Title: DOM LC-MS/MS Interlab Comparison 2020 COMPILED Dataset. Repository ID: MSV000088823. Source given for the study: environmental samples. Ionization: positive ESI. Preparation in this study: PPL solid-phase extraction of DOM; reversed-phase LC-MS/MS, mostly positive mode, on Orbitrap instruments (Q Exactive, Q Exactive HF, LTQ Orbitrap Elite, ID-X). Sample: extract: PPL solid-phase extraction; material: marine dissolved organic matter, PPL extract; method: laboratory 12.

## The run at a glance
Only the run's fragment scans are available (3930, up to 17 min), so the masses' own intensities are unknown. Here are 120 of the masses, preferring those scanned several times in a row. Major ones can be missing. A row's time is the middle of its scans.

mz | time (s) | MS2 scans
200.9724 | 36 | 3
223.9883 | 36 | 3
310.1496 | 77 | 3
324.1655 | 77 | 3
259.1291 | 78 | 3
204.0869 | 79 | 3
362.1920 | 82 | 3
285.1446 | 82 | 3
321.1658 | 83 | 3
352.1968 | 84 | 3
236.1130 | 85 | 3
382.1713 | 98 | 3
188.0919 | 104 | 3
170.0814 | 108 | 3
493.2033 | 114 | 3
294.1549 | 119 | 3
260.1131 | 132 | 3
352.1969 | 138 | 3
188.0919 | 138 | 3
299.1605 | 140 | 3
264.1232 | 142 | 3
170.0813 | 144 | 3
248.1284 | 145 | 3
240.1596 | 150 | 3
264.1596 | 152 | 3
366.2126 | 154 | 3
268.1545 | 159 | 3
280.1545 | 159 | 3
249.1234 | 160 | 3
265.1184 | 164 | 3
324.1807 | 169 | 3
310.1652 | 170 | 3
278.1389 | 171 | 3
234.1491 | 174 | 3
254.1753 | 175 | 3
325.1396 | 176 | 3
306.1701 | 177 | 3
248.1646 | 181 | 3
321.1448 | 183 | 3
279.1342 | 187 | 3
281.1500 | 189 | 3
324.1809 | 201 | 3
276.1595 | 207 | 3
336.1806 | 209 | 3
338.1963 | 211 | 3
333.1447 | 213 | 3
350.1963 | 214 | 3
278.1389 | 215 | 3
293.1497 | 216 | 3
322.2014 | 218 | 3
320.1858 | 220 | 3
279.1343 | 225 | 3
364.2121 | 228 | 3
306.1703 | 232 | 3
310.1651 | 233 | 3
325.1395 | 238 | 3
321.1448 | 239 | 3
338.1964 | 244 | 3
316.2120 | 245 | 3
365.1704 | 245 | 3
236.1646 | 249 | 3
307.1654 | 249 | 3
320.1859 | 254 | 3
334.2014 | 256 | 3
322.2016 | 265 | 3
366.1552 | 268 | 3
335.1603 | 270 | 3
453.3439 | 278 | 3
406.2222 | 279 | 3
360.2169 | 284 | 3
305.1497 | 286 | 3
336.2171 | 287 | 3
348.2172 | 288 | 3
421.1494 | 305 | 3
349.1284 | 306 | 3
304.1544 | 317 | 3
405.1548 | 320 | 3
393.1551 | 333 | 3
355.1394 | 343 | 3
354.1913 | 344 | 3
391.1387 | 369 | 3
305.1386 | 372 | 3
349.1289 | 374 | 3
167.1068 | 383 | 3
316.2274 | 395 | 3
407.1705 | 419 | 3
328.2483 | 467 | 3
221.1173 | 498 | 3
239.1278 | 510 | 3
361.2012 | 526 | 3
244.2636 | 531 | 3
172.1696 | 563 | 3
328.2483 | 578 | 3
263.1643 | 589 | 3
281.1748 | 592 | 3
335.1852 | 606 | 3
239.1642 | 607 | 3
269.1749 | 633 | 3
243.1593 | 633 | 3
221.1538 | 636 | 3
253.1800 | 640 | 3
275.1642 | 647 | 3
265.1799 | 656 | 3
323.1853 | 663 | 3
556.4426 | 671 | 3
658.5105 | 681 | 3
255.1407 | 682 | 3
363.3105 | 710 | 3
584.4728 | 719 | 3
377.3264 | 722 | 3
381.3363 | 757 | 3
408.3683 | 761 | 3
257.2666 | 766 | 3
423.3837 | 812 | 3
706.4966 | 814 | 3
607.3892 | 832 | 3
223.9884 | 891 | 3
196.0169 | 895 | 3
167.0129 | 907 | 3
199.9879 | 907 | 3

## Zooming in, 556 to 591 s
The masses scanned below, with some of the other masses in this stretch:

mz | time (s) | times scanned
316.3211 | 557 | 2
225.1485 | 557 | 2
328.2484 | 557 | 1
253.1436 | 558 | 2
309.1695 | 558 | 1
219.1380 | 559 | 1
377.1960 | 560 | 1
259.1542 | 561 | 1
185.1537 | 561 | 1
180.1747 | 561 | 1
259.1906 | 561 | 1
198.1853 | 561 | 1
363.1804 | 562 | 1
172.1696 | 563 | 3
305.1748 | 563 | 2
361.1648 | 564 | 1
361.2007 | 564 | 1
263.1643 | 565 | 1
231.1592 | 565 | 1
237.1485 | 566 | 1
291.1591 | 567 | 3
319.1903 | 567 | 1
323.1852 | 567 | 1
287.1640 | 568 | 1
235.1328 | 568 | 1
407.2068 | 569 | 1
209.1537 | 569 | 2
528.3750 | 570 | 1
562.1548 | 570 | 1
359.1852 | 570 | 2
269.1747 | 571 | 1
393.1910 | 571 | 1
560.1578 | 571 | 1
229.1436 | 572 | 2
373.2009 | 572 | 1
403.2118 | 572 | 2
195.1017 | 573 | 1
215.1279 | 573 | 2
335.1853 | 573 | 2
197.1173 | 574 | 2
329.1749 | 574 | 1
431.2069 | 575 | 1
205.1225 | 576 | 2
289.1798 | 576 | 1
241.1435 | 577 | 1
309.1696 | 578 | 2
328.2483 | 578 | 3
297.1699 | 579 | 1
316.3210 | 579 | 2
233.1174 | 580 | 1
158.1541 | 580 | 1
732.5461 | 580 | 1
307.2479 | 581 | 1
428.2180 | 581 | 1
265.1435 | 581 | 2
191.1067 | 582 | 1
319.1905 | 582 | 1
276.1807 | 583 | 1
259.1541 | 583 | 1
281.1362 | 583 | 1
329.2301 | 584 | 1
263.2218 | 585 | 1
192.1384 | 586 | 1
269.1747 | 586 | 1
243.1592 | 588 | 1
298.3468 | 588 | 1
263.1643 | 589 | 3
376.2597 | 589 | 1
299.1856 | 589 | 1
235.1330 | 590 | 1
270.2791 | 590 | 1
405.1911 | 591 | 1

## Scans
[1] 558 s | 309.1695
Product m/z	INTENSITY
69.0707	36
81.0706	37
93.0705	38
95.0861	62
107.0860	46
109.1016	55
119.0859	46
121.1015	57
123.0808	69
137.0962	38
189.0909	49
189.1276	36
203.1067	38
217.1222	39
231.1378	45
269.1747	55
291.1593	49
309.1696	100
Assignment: Composition C17H25O5+; not identified further. Estimated probability 1.00.
Annotated peaks: 309.1696 C17H25O5+ (precursor) | 291.1593 C17H23O4+ loss of H2O | 231.1378 C15H19O2+ loss of C2H6O3 | 217.1222 C14H17O2+ loss of C3H8O3 | 203.1067 C13H15O2+ loss of C4H10O3 | 189.1276 C13H17O+ loss of C4H8O4 | 189.0909 C12H13O2+ loss of C5H12O3 | 137.0962 C9H13O+ loss of C8H12O4 | 119.0859 C9H11+ loss of C8H14O5 | 109.1016 C8H13+ | 107.0860 C8H11+ | 95.0861 C7H11+ | 93.0705 C7H9+ | 81.0706 C6H9+ | 69.0707 C5H9+

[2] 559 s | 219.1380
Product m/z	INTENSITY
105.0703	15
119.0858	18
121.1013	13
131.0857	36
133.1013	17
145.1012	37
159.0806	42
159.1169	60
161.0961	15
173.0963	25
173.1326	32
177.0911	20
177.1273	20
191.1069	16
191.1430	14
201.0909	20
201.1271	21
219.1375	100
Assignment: Composition C14H19O2+; not identified further. Estimated probability 1.00.
Annotated peaks: 219.1375 C14H19O2+ (precursor) | 201.1271 C14H17O+ loss of H2O | 191.1430 C13H19O+ loss of CO | 191.1069 C12H15O2+ loss of C2H4 | 177.1273 C12H17O+ loss of C2H2O | 177.0911 C11H13O2+ loss of C3H6 | 173.1326 C13H17+ loss of CH2O2 | 173.0963 C12H13O+ loss of C2H6O | 161.0961 C11H13O+ loss of C3H6O | 159.1169 C12H15+ loss of C2H4O2 | 159.0806 C11H11O+ loss of C3H8O | 145.1012 C11H13+ loss of C3H6O2 | 131.0857 C10H11+ loss of C4H8O2 | 119.0858 C9H11+ loss of C5H8O2 | 105.0703 C8H9+ loss of C6H10O2

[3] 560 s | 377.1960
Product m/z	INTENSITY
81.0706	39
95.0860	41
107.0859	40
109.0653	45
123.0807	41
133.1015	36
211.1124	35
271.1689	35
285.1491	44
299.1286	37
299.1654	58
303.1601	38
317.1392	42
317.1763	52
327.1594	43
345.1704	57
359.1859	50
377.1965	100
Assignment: C21H29O6+; most likely C21H28O6 as [M+H]+. No structure assigned. Estimated probability 0.86.
Annotated peaks: 377.1965 C21H29O6+ (precursor) | 359.1859 C21H27O5+ loss of H2O | 345.1704 C20H25O5+ loss of CH4O | 327.1594 C20H23O4+ | 317.1763 C19H25O4+ loss of C2H4O2 | 317.1392 C18H21O5+ loss of C3H8O | 303.1601 C18H23O4+ loss of C3H6O2 | 299.1654 C19H23O3+ loss of C2H6O3 | 299.1286 C18H19O4+ | 285.1491 C18H21O3+ loss of C3H8O3 | 211.1124 C15H15O+ loss of C6H14O5 | 109.0653 C7H9O+ | 107.0859 C8H11+ | 95.0860 C7H11+ | 81.0706 C6H9+

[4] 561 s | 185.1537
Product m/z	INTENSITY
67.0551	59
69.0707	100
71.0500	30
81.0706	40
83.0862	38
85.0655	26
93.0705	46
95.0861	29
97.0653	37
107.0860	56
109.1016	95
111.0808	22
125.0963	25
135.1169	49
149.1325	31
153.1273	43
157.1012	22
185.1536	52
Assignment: C11H21O2+; most likely C11H20O2 as [M+H]+. No structure assigned. Estimated probability 0.91.
Annotated peaks: 185.1536 C11H21O2+ (precursor) | 153.1273 C10H17O+ loss of CH4O | 149.1325 C11H17+ loss of 2 H2O | 135.1169 C10H15+ | 125.0963 C8H13O+ loss of C3H8O | 111.0808 C7H11O+ loss of C4H10O | 109.1016 C8H13+ loss of C3H8O2 | 107.0860 C8H11+ | 97.0653 C6H9O+ loss of C5H12O | 95.0861 C7H11+ loss of C4H10O2 | 93.0705 C7H9+ | 85.0655 C5H9O+ loss of C6H12O | 83.0862 C6H11+ loss of C5H10O2 | 81.0706 C6H9+ loss of C5H12O2 | 71.0500 C4H7O+ loss of C7H14O | 69.0707 C5H9+ loss of C6H12O2 | 67.0551 C5H7+ loss of C6H14O2

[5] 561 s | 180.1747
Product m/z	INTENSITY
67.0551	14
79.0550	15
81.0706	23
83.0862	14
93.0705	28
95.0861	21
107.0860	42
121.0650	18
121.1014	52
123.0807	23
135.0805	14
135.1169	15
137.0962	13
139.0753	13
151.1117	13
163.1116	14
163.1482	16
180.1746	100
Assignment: Composition C12H22N+; not identified further. Estimated probability 1.00.
Annotated peaks: 180.1746 C12H22N+ (precursor) | 163.1482 C12H19+ loss of NH3 | 135.1169 C10H15+ loss of C2H7N | 107.0860 C8H11+ loss of C4H11N | 95.0861 C7H11+ loss of C5H11N | 93.0705 C7H9+ loss of C5H13N | 83.0862 C6H11+ loss of C6H11N | 81.0706 C6H9+ loss of C6H13N | 79.0550 C6H7+ loss of C6H15N | 67.0551 C5H7+ loss of C7H15N

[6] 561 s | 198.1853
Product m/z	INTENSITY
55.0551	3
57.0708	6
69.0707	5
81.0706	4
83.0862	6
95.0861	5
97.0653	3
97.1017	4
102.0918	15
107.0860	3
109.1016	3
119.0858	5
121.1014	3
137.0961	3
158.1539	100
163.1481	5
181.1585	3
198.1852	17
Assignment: Composition C12H24NO+; not identified further. Estimated probability 1.00.
Annotated peaks: 198.1852 C12H24NO+ (precursor) | 163.1481 C12H19+ loss of H2O + NH3 | 158.1539 C9H20NO+ loss of C3H4 | 97.1017 C7H13+ loss of C5H11NO | 95.0861 C7H11+ loss of C5H13NO | 83.0862 C6H11+ loss of C6H13NO | 69.0707 C5H9+ loss of C7H15NO | 57.0708 C4H9+ loss of C8H15NO

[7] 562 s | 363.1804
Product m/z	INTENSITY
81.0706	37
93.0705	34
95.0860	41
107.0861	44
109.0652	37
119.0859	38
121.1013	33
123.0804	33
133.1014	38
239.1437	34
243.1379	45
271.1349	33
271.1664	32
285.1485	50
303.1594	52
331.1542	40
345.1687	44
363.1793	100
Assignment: C20H27O6+; most likely C20H26O6 as [M+H]+. No structure assigned. Estimated probability 0.71.
Annotated peaks: 363.1793 C20H27O6+ (precursor) | 331.1542 C19H23O5+ loss of CH4O | 303.1594 C18H23O4+ loss of C2H4O2 | 285.1485 C18H21O3+ loss of C2H6O3 | 243.1379 C16H19O2+ loss of C4H8O4 | 239.1437 C17H19O+ loss of C3H8O5 | 119.0859 C9H11+ | 109.0652 C7H9O+ | 107.0861 C8H11+ | 95.0860 C7H11+ | 93.0705 C7H9+ | 81.0706 C6H9+

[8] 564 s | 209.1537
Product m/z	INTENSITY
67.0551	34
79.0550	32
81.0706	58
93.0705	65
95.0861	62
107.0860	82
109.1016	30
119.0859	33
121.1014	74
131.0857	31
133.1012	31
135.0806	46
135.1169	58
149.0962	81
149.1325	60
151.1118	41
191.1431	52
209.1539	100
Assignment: Composition C13H21O2+; not identified further. Estimated probability 1.00.
Annotated peaks: 209.1539 C13H21O2+ (precursor) | 191.1431 C13H19O+ loss of H2O | 151.1118 C10H15O+ loss of C3H6O | 149.1325 C11H17+ loss of C2H4O2 | 149.0962 C10H13O+ loss of C3H8O | 135.1169 C10H15+ loss of C3H6O2 | 135.0806 C9H11O+ loss of C4H10O | 131.0857 C10H11+ | 119.0859 C9H11+ loss of C4H10O2 | 109.1016 C8H13+ loss of C5H8O2 | 107.0860 C8H11+ loss of C5H10O2 | 95.0861 C7H11+ loss of C6H10O2 | 93.0705 C7H9+ loss of C6H12O2 | 81.0706 C6H9+ loss of C7H12O2 | 79.0550 C6H7+ loss of C7H14O2 | 67.0551 C5H7+ loss of C8H14O2

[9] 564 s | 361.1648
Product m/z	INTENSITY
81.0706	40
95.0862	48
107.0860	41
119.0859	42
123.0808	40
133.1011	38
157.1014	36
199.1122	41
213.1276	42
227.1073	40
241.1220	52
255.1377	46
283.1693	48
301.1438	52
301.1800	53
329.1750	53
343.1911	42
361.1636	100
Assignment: Composition C20H25O6+; not identified further. Estimated probability 1.00.
Annotated peaks: 361.1636 C20H25O6+ (precursor) | 301.1438 C18H21O4+ loss of C2H4O2 | 283.1693 C19H23O2+ loss of CH2O4 | 227.1073 C15H15O2+ loss of C5H10O4 | 213.1276 C15H17O+ loss of C5H8O5 | 199.1122 C14H15O+ loss of C6H10O5 | 157.1014 C12H13+ | 119.0859 C9H11+ | 107.0860 C8H11+ | 95.0862 C7H11+ | 81.0706 C6H9+

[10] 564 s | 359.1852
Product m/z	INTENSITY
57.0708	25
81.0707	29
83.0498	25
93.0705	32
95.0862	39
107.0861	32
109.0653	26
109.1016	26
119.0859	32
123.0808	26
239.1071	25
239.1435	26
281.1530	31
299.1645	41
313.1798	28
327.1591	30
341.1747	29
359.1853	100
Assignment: Composition C21H27O5+; not identified further. Estimated probability 1.00.
Annotated peaks: 359.1853 C21H27O5+ (precursor) | 341.1747 C21H25O4+ loss of H2O | 327.1591 C20H23O4+ loss of CH4O | 313.1798 C20H25O3+ loss of CH2O2 | 299.1645 C19H23O3+ loss of C2H4O2 | 239.1435 C17H19O+ loss of C4H8O4 | 239.1071 C16H15O2+ loss of C5H12O3 | 119.0859 C9H11+ | 109.1016 C8H13+ | 109.0653 C7H9O+ | 107.0861 C8H11+ | 95.0862 C7H11+ | 93.0705 C7H9+ | 83.0498 C5H7O+ | 81.0707 C6H9+ | 57.0708 C4H9+

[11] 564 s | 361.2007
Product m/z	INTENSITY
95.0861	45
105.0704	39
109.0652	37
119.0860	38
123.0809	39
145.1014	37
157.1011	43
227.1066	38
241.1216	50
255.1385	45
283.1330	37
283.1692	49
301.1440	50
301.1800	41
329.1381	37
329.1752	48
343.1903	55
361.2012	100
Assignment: Composition C21H29O5+; not identified further. Estimated probability 1.00.
Annotated peaks: 361.2012 C21H29O5+ (precursor) | 343.1903 C21H27O4+ loss of H2O | 329.1752 C20H25O4+ loss of CH4O | 301.1800 C19H25O3+ loss of C2H4O2 | 301.1440 C18H21O4+ loss of C3H8O | 283.1692 C19H23O2+ loss of C2H6O3 | 283.1330 C18H19O3+ | 255.1385 C17H19O2+ loss of C4H10O3 | 227.1066 C15H15O2+ loss of C6H14O3 | 157.1011 C12H13+ | 145.1014 C11H13+ | 119.0860 C9H11+ | 109.0652 C7H9O+ | 105.0704 C8H9+ | 95.0861 C7H11+

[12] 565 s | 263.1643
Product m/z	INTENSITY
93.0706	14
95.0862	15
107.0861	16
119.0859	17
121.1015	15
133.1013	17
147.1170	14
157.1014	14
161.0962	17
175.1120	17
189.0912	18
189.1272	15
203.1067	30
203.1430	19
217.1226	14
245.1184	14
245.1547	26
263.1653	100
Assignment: Composition C16H23O3+; not identified further. Estimated probability 1.00.
Annotated peaks: 263.1653 C16H23O3+ (precursor) | 245.1547 C16H21O2+ loss of H2O | 217.1226 C14H17O2+ loss of C2H6O | 203.1430 C14H19O+ loss of C2H4O2 | 203.1067 C13H15O2+ loss of C3H8O | 189.1272 C13H17O+ loss of C3H6O2 | 189.0912 C12H13O2+ loss of C4H10O | 175.1120 C12H15O+ loss of C4H8O2 | 161.0962 C11H13O+ loss of C5H10O2 | 157.1014 C12H13+ loss of C4H10O3 | 147.1170 C11H15+ loss of C5H8O3 | 119.0859 C9H11+ loss of C7H12O3 | 107.0861 C8H11+ loss of C8H12O3 | 95.0862 C7H11+ loss of C9H12O3 | 93.0706 C7H9+ loss of C9H14O3

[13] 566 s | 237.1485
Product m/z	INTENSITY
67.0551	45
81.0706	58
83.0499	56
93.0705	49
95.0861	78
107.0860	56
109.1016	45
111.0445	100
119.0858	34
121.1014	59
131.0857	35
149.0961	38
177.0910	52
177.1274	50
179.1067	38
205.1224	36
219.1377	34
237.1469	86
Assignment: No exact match. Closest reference: Walleminone, C=C1CC(O)C(O)C(C)C(=O)CC2C1CC2(C)C ([M+H-H2O]+ 235.1693), shifted by +1.9793 (+O -CH2). Ion formula C14H21O3+. The scaffold is a hypothesis.
Annotated peaks: 237.1469 C14H21O3+ (precursor) | 219.1377 C14H19O2+ loss of H2O | 179.1067 C11H15O2+ loss of C3H6O | 177.1274 C12H17O+ loss of C2H4O2 | 177.0910 C11H13O2+ loss of C3H8O | 149.0961 C10H13O+ loss of C4H8O2 | 131.0857 C10H11+ loss of C4H10O3 | 119.0858 C9H11+ loss of C5H10O3 | 111.0445 C6H7O2+ loss of C8H14O | 109.1016 C8H13+ loss of C6H8O3 | 107.0860 C8H11+ loss of C6H10O3 | 95.0861 C7H11+ loss of C7H10O3 | 93.0705 C7H9+ loss of C7H12O3 | 83.0499 C5H7O+ loss of C9H14O2 | 81.0706 C6H9+ loss of C8H12O3 | 67.0551 C5H7+ loss of C9H14O3

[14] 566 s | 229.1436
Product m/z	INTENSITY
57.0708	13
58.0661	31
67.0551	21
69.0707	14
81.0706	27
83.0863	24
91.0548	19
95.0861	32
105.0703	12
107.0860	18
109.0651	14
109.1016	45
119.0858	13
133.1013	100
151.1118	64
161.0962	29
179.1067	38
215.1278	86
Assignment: C12H21O4+; most likely C12H20O4 as [M+H]+. No structure assigned. Estimated probability 0.95.
Annotated peaks: 215.1278 C11H19O4+ loss of CH2 | 179.1067 C11H15O2+ | 161.0962 C11H13O+ | 151.1118 C10H15O+ loss of C2H6O3 | 119.0858 C9H11+ | 109.1016 C8H13+ loss of C4H8O4 | 109.0651 C7H9O+ loss of C5H12O3 | 107.0860 C8H11+ loss of C4H10O4 | 105.0703 C8H9+ | 95.0861 C7H11+ loss of C5H10O4 | 91.0548 C7H7+ | 83.0863 C6H11+ loss of C6H10O4 | 81.0706 C6H9+ loss of C6H12O4 | 69.0707 C5H9+ loss of C7H12O4 | 67.0551 C5H7+ loss of C7H14O4 | 57.0708 C4H9+ loss of C8H12O4

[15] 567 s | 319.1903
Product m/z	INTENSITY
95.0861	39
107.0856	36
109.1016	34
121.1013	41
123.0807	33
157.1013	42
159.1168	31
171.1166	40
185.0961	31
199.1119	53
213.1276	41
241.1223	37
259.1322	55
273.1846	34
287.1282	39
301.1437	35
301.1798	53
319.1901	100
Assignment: Composition C19H27O4+; not identified further. Estimated probability 1.00.
Annotated peaks: 319.1901 C19H27O4+ (precursor) | 301.1798 C19H25O3+ loss of H2O | 241.1223 C16H17O2+ | 213.1276 C15H17O+ loss of C4H10O3 | 199.1119 C14H15O+ loss of C5H12O3 | 185.0961 C13H13O+ loss of C6H14O3 | 171.1166 C13H15+ loss of C6H12O4 | 159.1168 C12H15+ loss of C7H12O4 | 157.1013 C12H13+ loss of C7H14O4 | 109.1016 C8H13+ | 107.0856 C8H11+ | 95.0861 C7H11+

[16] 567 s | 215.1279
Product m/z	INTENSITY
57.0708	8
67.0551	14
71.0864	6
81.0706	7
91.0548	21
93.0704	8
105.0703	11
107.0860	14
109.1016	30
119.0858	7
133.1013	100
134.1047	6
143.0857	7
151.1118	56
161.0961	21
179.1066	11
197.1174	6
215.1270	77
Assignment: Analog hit: Dodecanedioic acid | O=C(O)CCCCCCCCCCC(=O)O | [M+H]+ | delta -16.0313 | -CH4. Ion C11H19O4+, neutral C11H18O4. The link is tentative.
Annotated peaks: 215.1270 C11H19O4+ (precursor) | 197.1174 C11H17O3+ loss of H2O | 179.1066 C11H15O2+ loss of 2 H2O | 161.0961 C11H13O+ loss of 3 H2O | 151.1118 C10H15O+ loss of CH2O2 + H2O | 143.0857 C11H11+ | 119.0858 C9H11+ | 109.1016 C8H13+ loss of C3H6O4 | 107.0860 C8H11+ loss of C3H8O4 | 105.0703 C8H9+ | 93.0704 C7H9+ loss of C4H10O4 | 91.0548 C7H7+ | 81.0706 C6H9+ loss of C5H10O4 | 71.0864 C5H11+ loss of C6H8O4 | 67.0551 C5H7+ loss of C6H12O4 | 57.0708 C4H9+ loss of C7H10O4

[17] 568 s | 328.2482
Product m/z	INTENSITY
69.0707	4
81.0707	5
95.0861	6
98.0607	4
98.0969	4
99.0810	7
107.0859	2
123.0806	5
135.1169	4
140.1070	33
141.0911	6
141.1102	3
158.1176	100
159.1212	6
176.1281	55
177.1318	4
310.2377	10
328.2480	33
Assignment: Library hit: C1CCCCCCC(=O)NC(CC(C)C)C(O)CC(=O)OC1C; C18H33NO4; [M+H]+. Isomers are not excluded.
Annotated peaks: 328.2480 C18H34NO4+ (precursor) | 310.2377 C18H32NO3+ loss of H2O | 176.1281 C8H18NO3+ loss of C10H16O | 158.1176 C8H16NO2+ loss of C10H18O2 | 140.1070 C8H14NO+ loss of C10H20O3 | 135.1169 C10H15+ loss of C8H19NO4 | 107.0859 C8H11+

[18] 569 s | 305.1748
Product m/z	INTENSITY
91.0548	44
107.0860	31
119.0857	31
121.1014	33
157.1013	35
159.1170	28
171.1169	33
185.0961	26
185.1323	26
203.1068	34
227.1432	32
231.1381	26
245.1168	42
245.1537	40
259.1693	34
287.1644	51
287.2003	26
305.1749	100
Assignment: Composition C18H25O4+; not identified further. Estimated probability 0.99.
Annotated peaks: 305.1749 C18H25O4+ (precursor) | 287.1644 C18H23O3+ loss of H2O | 259.1693 C17H23O2+ loss of CH2O2 | 245.1537 C16H21O2+ loss of C2H4O2 | 231.1381 C15H19O2+ loss of C3H6O2 | 227.1432 C16H19O+ loss of C2H6O3 | 203.1068 C13H15O2+ loss of C5H10O2 | 185.1323 C14H17+ loss of C4H8O4 | 185.0961 C13H13O+ loss of C5H12O3 | 171.1169 C13H15+ loss of C5H10O4 | 159.1170 C12H15+ loss of C6H10O4 | 157.1013 C12H13+ loss of C6H12O4 | 119.0857 C9H11+ loss of C9H14O4 | 107.0860 C8H11+ loss of C10H14O4 | 91.0548 C7H7+

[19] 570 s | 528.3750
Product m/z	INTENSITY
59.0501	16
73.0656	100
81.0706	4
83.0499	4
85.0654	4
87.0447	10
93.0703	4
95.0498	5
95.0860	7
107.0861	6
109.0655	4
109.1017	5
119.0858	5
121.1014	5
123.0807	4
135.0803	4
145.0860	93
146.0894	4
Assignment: C25H54NO10+; most likely C25H50O10 as [M+NH4]+. No structure assigned. Estimated probability 0.79.
Annotated peaks: 145.0860 C7H13O3+ | 135.0803 C9H11O+ | 119.0858 C9H11+ | 109.1017 C8H13+ | 109.0655 C7H9O+ | 107.0861 C8H11+ | 95.0860 C7H11+ | 95.0498 C6H7O+ | 93.0703 C7H9+ | 87.0447 C4H7O2+ | 85.0654 C5H9O+ | 83.0499 C5H7O+ | 81.0706 C6H9+ | 73.0656 C4H9O+ | 59.0501 C3H7O+

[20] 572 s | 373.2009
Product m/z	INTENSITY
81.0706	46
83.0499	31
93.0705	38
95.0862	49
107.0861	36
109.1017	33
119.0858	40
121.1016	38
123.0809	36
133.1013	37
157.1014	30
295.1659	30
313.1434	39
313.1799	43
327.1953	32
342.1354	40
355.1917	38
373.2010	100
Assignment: Composition C22H29O5+; not identified further. Estimated probability 1.00.
Annotated peaks: 373.2010 C22H29O5+ (precursor) | 355.1917 C22H27O4+ loss of H2O | 313.1799 C20H25O3+ loss of C2H4O2 | 313.1434 C19H21O4+ loss of C3H8O | 157.1014 C12H13+ | 119.0858 C9H11+ | 109.1017 C8H13+ | 107.0861 C8H11+ | 95.0862 C7H11+ | 93.0705 C7H9+ | 83.0499 C5H7O+ | 81.0706 C6H9+

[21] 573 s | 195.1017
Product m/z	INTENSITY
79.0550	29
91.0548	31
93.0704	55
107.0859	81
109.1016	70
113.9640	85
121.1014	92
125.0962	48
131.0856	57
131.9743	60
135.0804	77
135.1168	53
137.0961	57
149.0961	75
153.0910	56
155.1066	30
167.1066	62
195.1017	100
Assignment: Composition C11H15O3+; not identified further. Estimated probability 1.00.
Annotated peaks: 195.1017 C11H15O3+ (precursor) | 167.1066 C10H15O2+ loss of CO | 153.0910 C9H13O2+ loss of C2H2O | 149.0961 C10H13O+ loss of CH2O2 | 137.0961 C9H13O+ loss of C2H2O2 | 135.0804 C9H11O+ loss of C2H4O2 | 131.0856 C10H11+ loss of CH2O2 + H2O | 125.0962 C8H13O+ loss of C3H2O2 | 109.1016 C8H13+ loss of C3H2O3 | 107.0859 C8H11+ loss of C3H4O3 | 93.0704 C7H9+ loss of C4H6O3 | 91.0548 C7H7+ loss of C4H8O3 | 79.0550 C6H7+ loss of C5H8O3

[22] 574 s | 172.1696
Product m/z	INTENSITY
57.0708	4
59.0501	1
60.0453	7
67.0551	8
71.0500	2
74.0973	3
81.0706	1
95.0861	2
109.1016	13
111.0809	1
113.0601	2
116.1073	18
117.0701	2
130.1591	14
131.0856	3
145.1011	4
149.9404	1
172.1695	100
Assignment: C10H22NO+; most likely C10H21NO as [M+H]+. No structure assigned. Estimated probability 0.99.
Chance of each structure for C10H21NO [M+H]+: 0.10 N,N-Dibutylacetamide, CCCCN(CCCC)C(C)=O | 0.90 other
Annotated peaks: 172.1695 C10H22NO+ (precursor) | 130.1591 C8H20N+ loss of C2H2O | 116.1073 C6H14NO+ loss of C4H8 | 109.1016 C8H13+ | 95.0861 C7H11+ | 81.0706 C6H9+ | 74.0973 C4H12N+ loss of C6H10O | 71.0500 C4H7O+ loss of C6H15N | 67.0551 C5H7+ | 60.0453 C2H6NO+ loss of C8H16 | 59.0501 C3H7O+ loss of C7H15N | 57.0708 C4H9+ loss of C6H13NO

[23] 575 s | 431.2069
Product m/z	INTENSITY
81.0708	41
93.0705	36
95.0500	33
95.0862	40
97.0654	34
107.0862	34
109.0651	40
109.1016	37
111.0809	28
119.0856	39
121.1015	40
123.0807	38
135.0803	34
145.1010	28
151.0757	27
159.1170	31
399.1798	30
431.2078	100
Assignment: Composition C24H31O7+; not identified further. Estimated probability 0.99.
Annotated peaks: 431.2078 C24H31O7+ (precursor) | 159.1170 C12H15+ | 151.0757 C9H11O2+ | 145.1010 C11H13+ | 135.0803 C9H11O+ | 119.0856 C9H11+ | 111.0809 C7H11O+ | 109.1016 C8H13+ | 109.0651 C7H9O+ | 107.0862 C8H11+ | 97.0654 C6H9O+ | 95.0862 C7H11+ | 95.0500 C6H7O+ | 93.0705 C7H9+ | 81.0708 C6H9+

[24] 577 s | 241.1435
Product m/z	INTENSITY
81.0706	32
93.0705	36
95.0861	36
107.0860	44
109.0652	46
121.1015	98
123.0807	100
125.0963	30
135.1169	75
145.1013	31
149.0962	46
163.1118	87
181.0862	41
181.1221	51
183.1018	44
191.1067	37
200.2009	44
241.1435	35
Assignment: Composition C13H21O4+; not identified further. Estimated probability 1.00.
Annotated peaks: 241.1435 C13H21O4+ (precursor) | 191.1067 C12H15O2+ | 183.1018 C10H15O3+ loss of C3H6O | 181.1221 C11H17O2+ loss of C2H4O2 | 181.0862 C10H13O3+ loss of C3H8O | 163.1118 C11H15O+ loss of C2H6O3 | 149.0962 C10H13O+ loss of C3H8O3 | 145.1013 C11H13+ | 135.1169 C10H15+ loss of C3H6O4 | 125.0963 C8H13O+ loss of C5H8O3 | 109.0652 C7H9O+ loss of C6H12O3 | 107.0860 C8H11+ loss of C5H10O4 | 95.0861 C7H11+ loss of C6H10O4 | 93.0705 C7H9+ loss of C6H12O4 | 81.0706 C6H9+ loss of C7H12O4

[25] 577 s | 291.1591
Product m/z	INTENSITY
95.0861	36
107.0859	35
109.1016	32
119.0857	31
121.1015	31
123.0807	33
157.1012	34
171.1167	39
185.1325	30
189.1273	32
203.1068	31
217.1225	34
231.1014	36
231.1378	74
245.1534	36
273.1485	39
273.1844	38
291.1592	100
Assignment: Composition C17H23O4+; not identified further. Estimated probability 1.00.
Annotated peaks: 291.1592 C17H23O4+ (precursor) | 273.1485 C17H21O3+ loss of H2O | 245.1534 C16H21O2+ loss of CH2O2 | 231.1378 C15H19O2+ loss of C2H4O2 | 231.1014 C14H15O3+ loss of C3H8O | 217.1225 C14H17O2+ loss of C3H6O2 | 203.1068 C13H15O2+ loss of C4H8O2 | 189.1273 C13H17O+ loss of C4H6O3 | 185.1325 C14H17+ loss of C3H6O4 | 171.1167 C13H15+ loss of C4H8O4 | 157.1012 C12H13+ loss of C5H10O4 | 119.0857 C9H11+ loss of C8H12O4 | 109.1016 C8H13+ loss of C9H10O4 | 107.0859 C8H11+ loss of C9H12O4 | 95.0861 C7H11+ loss of C10H12O4

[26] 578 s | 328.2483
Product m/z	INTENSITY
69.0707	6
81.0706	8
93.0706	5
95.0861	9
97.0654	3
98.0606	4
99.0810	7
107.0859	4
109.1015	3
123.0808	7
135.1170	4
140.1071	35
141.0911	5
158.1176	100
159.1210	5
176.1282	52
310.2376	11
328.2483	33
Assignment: [M+H]+ of C18H33NO4; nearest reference CC(C)CC1NC(=O)CCCCCCCC(C)OC(=O)CC1O, or a close isomer.
Annotated peaks: 328.2483 C18H34NO4+ (precursor) | 310.2376 C18H32NO3+ loss of H2O | 176.1282 C8H18NO3+ loss of C10H16O | 158.1176 C8H16NO2+ loss of C10H18O2 | 140.1071 C8H14NO+ loss of C10H20O3 | 135.1170 C10H15+ loss of C8H19NO4 | 107.0859 C8H11+

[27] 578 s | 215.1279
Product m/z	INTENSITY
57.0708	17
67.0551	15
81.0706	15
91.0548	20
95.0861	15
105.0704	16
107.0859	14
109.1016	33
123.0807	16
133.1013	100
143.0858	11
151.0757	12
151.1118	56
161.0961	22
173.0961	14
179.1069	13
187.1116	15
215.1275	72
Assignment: Composition C11H19O4+; not identified further. Estimated probability 1.00.
Annotated peaks: 215.1275 C11H19O4+ (precursor) | 179.1069 C11H15O2+ loss of 2 H2O | 161.0961 C11H13O+ loss of 3 H2O | 151.1118 C10H15O+ loss of CH2O2 + H2O | 151.0757 C9H11O2+ | 143.0858 C11H11+ | 109.1016 C8H13+ loss of C3H6O4 | 107.0859 C8H11+ loss of C3H8O4 | 105.0704 C8H9+ | 95.0861 C7H11+ loss of C4H8O4 | 91.0548 C7H7+ | 81.0706 C6H9+ loss of C5H10O4 | 67.0551 C5H7+ loss of C6H12O4 | 57.0708 C4H9+ loss of C7H10O4

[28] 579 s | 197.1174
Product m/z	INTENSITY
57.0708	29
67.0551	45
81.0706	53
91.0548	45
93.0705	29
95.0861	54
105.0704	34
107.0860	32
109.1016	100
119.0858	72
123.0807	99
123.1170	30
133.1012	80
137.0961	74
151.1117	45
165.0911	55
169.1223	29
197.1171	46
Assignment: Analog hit: Methyl jasmonate | CCC=CCC1C(=O)CCC1CC(=O)OC | [M+H]+ | delta -28.0313 | -C2H4. Ion C11H17O3+, neutral C11H16O3. Treat the relationship as a lead only.
Annotated peaks: 197.1171 C11H17O3+ (precursor) | 165.0911 C10H13O2+ loss of CH4O | 151.1117 C10H15O+ loss of CH2O2 | 137.0961 C9H13O+ loss of C2H4O2 | 123.1170 C9H15+ loss of C2H2O3 | 119.0858 C9H11+ loss of C2H6O3 | 109.1016 C8H13+ loss of C3H4O3 | 107.0860 C8H11+ loss of C3H6O3 | 105.0704 C8H9+ loss of C3H8O3 | 95.0861 C7H11+ loss of C4H6O3 | 93.0705 C7H9+ loss of C4H8O3 | 91.0548 C7H7+ loss of C4H10O3 | 81.0706 C6H9+ loss of C5H8O3 | 67.0551 C5H7+ loss of C6H10O3 | 57.0708 C4H9+ loss of C7H8O3

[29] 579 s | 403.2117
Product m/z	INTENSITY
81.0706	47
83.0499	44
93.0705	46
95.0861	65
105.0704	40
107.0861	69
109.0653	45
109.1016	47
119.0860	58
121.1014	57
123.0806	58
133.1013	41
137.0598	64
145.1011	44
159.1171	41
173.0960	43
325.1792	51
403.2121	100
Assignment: C23H31O6+; most likely C23H30O6 as [M+H]+. No structure assigned. Estimated probability 0.84.
Chance of each structure for C23H30O6 [M+H]+: 0.12 Cortisone acetate, CC(=O)OCC(=O)C1(O)CCC2C3CCC4=CC(=O)CCC4(C)C3C(=O)CC21C | 0.88 other
Annotated peaks: 403.2121 C23H31O6+ (precursor) | 173.0960 C12H13O+ | 159.1171 C12H15+ | 145.1011 C11H13+ | 137.0598 C8H9O2+ | 119.0860 C9H11+ | 109.1016 C8H13+ | 109.0653 C7H9O+ | 107.0861 C8H11+ | 105.0704 C8H9+ | 95.0861 C7H11+ | 93.0705 C7H9+ | 83.0499 C5H7O+ | 81.0706 C6H9+

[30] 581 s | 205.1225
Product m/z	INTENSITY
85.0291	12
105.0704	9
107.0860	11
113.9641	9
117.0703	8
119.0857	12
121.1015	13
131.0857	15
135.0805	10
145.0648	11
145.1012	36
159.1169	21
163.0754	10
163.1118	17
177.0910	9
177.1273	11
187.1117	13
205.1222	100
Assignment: Composition C13H17O2+; not identified further. Estimated probability 1.00.
Annotated peaks: 205.1222 C13H17O2+ (precursor) | 187.1117 C13H15O+ loss of H2O | 177.1273 C12H17O+ loss of CO | 177.0910 C11H13O2+ loss of C2H4 | 163.1118 C11H15O+ loss of C2H2O | 163.0754 C10H11O2+ loss of C3H6 | 159.1169 C12H15+ loss of CH2O2 | 145.1012 C11H13+ loss of C2H4O2 | 145.0648 C10H9O+ loss of C3H8O | 135.0805 C9H11O+ loss of C4H6O | 131.0857 C10H11+ loss of C3H6O2 | 119.0857 C9H11+ loss of C4H6O2 | 117.0703 C9H9+ loss of C4H8O2 | 107.0860 C8H11+ loss of C5H6O2 | 105.0704 C8H9+ loss of C5H8O2 | 85.0291 C4H5O2+ loss of C9H12

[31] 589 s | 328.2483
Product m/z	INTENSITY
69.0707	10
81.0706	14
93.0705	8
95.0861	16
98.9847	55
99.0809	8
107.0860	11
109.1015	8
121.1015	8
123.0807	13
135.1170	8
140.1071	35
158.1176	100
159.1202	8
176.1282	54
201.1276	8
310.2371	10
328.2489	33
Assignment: Tentatively CC(C)CC1NC(=O)CCCCCCCC(C)OC(=O)CC1O or a related isomer (C18H33NO4, [M+H]+). Estimated probability 0.62.
Annotated peaks: 328.2489 C18H34NO4+ (precursor) | 176.1282 C8H18NO3+ loss of C10H16O | 158.1176 C8H16NO2+ loss of C10H18O2 | 140.1071 C8H14NO+ loss of C10H20O3 | 135.1170 C10H15+ loss of C8H19NO4 | 109.1015 C8H13+ | 107.0860 C8H11+ | 99.0809 C6H11O+ | 95.0861 C7H11+ | 93.0705 C7H9+ | 81.0706 C6H9+ | 69.0707 C5H9+

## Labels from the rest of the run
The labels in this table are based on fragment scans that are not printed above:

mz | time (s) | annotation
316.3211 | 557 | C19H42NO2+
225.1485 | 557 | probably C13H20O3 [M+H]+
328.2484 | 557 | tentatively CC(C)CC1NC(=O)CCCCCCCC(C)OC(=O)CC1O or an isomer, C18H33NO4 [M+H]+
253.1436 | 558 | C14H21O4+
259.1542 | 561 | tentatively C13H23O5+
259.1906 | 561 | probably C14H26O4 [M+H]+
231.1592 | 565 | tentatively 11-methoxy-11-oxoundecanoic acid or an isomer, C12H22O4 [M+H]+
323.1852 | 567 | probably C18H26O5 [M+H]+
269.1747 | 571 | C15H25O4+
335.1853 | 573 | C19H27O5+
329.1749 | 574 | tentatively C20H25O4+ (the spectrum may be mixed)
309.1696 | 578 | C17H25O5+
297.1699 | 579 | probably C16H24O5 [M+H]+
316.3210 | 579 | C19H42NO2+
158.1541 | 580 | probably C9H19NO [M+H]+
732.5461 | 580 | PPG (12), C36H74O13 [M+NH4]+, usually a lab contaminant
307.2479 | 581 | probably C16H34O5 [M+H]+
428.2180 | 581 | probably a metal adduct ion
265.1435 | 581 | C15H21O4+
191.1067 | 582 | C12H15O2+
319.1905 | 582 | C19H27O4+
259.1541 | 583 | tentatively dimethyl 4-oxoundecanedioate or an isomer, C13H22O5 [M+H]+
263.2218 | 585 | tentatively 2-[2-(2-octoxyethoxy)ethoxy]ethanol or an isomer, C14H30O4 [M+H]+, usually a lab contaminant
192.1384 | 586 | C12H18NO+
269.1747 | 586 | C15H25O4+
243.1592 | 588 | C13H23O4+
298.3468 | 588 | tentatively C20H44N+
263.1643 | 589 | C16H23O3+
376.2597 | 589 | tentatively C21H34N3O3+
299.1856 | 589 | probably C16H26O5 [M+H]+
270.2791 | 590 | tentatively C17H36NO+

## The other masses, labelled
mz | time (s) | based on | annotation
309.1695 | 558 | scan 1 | C17H25O5+
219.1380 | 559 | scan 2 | C14H19O2+
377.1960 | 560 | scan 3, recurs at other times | probably C21H28O6 [M+H]+ (perhaps background, or a peak's tail)
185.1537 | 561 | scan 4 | probably C11H20O2 [M+H]+
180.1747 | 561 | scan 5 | C12H22N+
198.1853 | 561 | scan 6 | C12H24NO+
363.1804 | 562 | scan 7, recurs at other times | probably C20H26O6 [M+H]+ (perhaps background, or a peak's tail)
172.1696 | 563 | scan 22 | probably C10H21NO [M+H]+
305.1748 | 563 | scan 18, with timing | probably [M+H-H2O]+ of the molecule that gives 323.1852 (C18H26O5)
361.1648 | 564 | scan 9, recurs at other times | C20H25O6+ (perhaps background, or a peak's tail)
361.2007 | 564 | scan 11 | C21H29O5+
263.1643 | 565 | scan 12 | C16H23O3+
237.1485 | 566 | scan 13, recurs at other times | C14H21O3+ (perhaps background, or a peak's tail)
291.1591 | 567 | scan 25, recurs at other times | C17H23O4+ (perhaps background, or a peak's tail)
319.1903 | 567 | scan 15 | C19H27O4+
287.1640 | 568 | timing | probably [M+H-2H2O]+ of the molecule that gives 323.1852 (C18H26O5)
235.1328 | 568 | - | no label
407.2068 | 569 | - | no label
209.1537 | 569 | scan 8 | C13H21O2+
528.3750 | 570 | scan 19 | probably C25H50O10 [M+NH4]+
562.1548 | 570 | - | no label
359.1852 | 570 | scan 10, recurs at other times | C21H27O5+ (perhaps background, or a peak's tail)
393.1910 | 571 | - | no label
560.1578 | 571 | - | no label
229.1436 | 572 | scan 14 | probably C12H20O4 [M+H]+
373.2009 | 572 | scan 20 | C22H29O5+
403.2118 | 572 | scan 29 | probably C23H30O6 [M+H]+
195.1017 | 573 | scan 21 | C11H15O3+
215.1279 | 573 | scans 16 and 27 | probably C11H18O4 [M+H]+
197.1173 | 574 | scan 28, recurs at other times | probably C11H16O3 [M+H]+ (perhaps background, or a peak's tail)
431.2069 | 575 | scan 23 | C24H31O7+
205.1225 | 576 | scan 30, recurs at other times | C13H17O2+ (perhaps background, or a peak's tail)
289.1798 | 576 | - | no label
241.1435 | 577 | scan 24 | C13H21O4+
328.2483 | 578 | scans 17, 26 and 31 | putatively CC(C)CC1NC(=O)CCCCCCCC(C)OC(=O)CC1O, C18H33NO4 [M+H]+
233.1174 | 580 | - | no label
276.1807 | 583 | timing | probably [M+NH4]+ of the molecule that gives 259.1541 (tentatively dimethyl 4-oxoundecanedioate or an isomer)
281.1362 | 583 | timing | probably [M+Na]+ of the molecule that gives 259.1541 (tentatively dimethyl 4-oxoundecanedioate or an isomer)
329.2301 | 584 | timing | probably [M+Na]+ of the molecule that gives 307.2479 (C16H34O5)
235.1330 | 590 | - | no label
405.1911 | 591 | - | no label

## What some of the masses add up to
- At 567 s, 3 masses probably come from one molecule, C18H26O5: 323.1852 [M+H]+, 305.1748 [M+H-H2O]+ and 287.1640 [M+H-2H2O]+.
- At 581 s, 2 masses probably come from one molecule, C16H34O5: 307.2479 [M+H]+ and 329.2301 [M+Na]+.
- At 583 s, 3 masses probably come from one molecule, tentatively dimethyl 4-oxoundecanedioate or an isomer (C13H22O5): 259.1541 [M+H]+, 281.1362 [M+Na]+ and 276.1807 [M+NH4]+.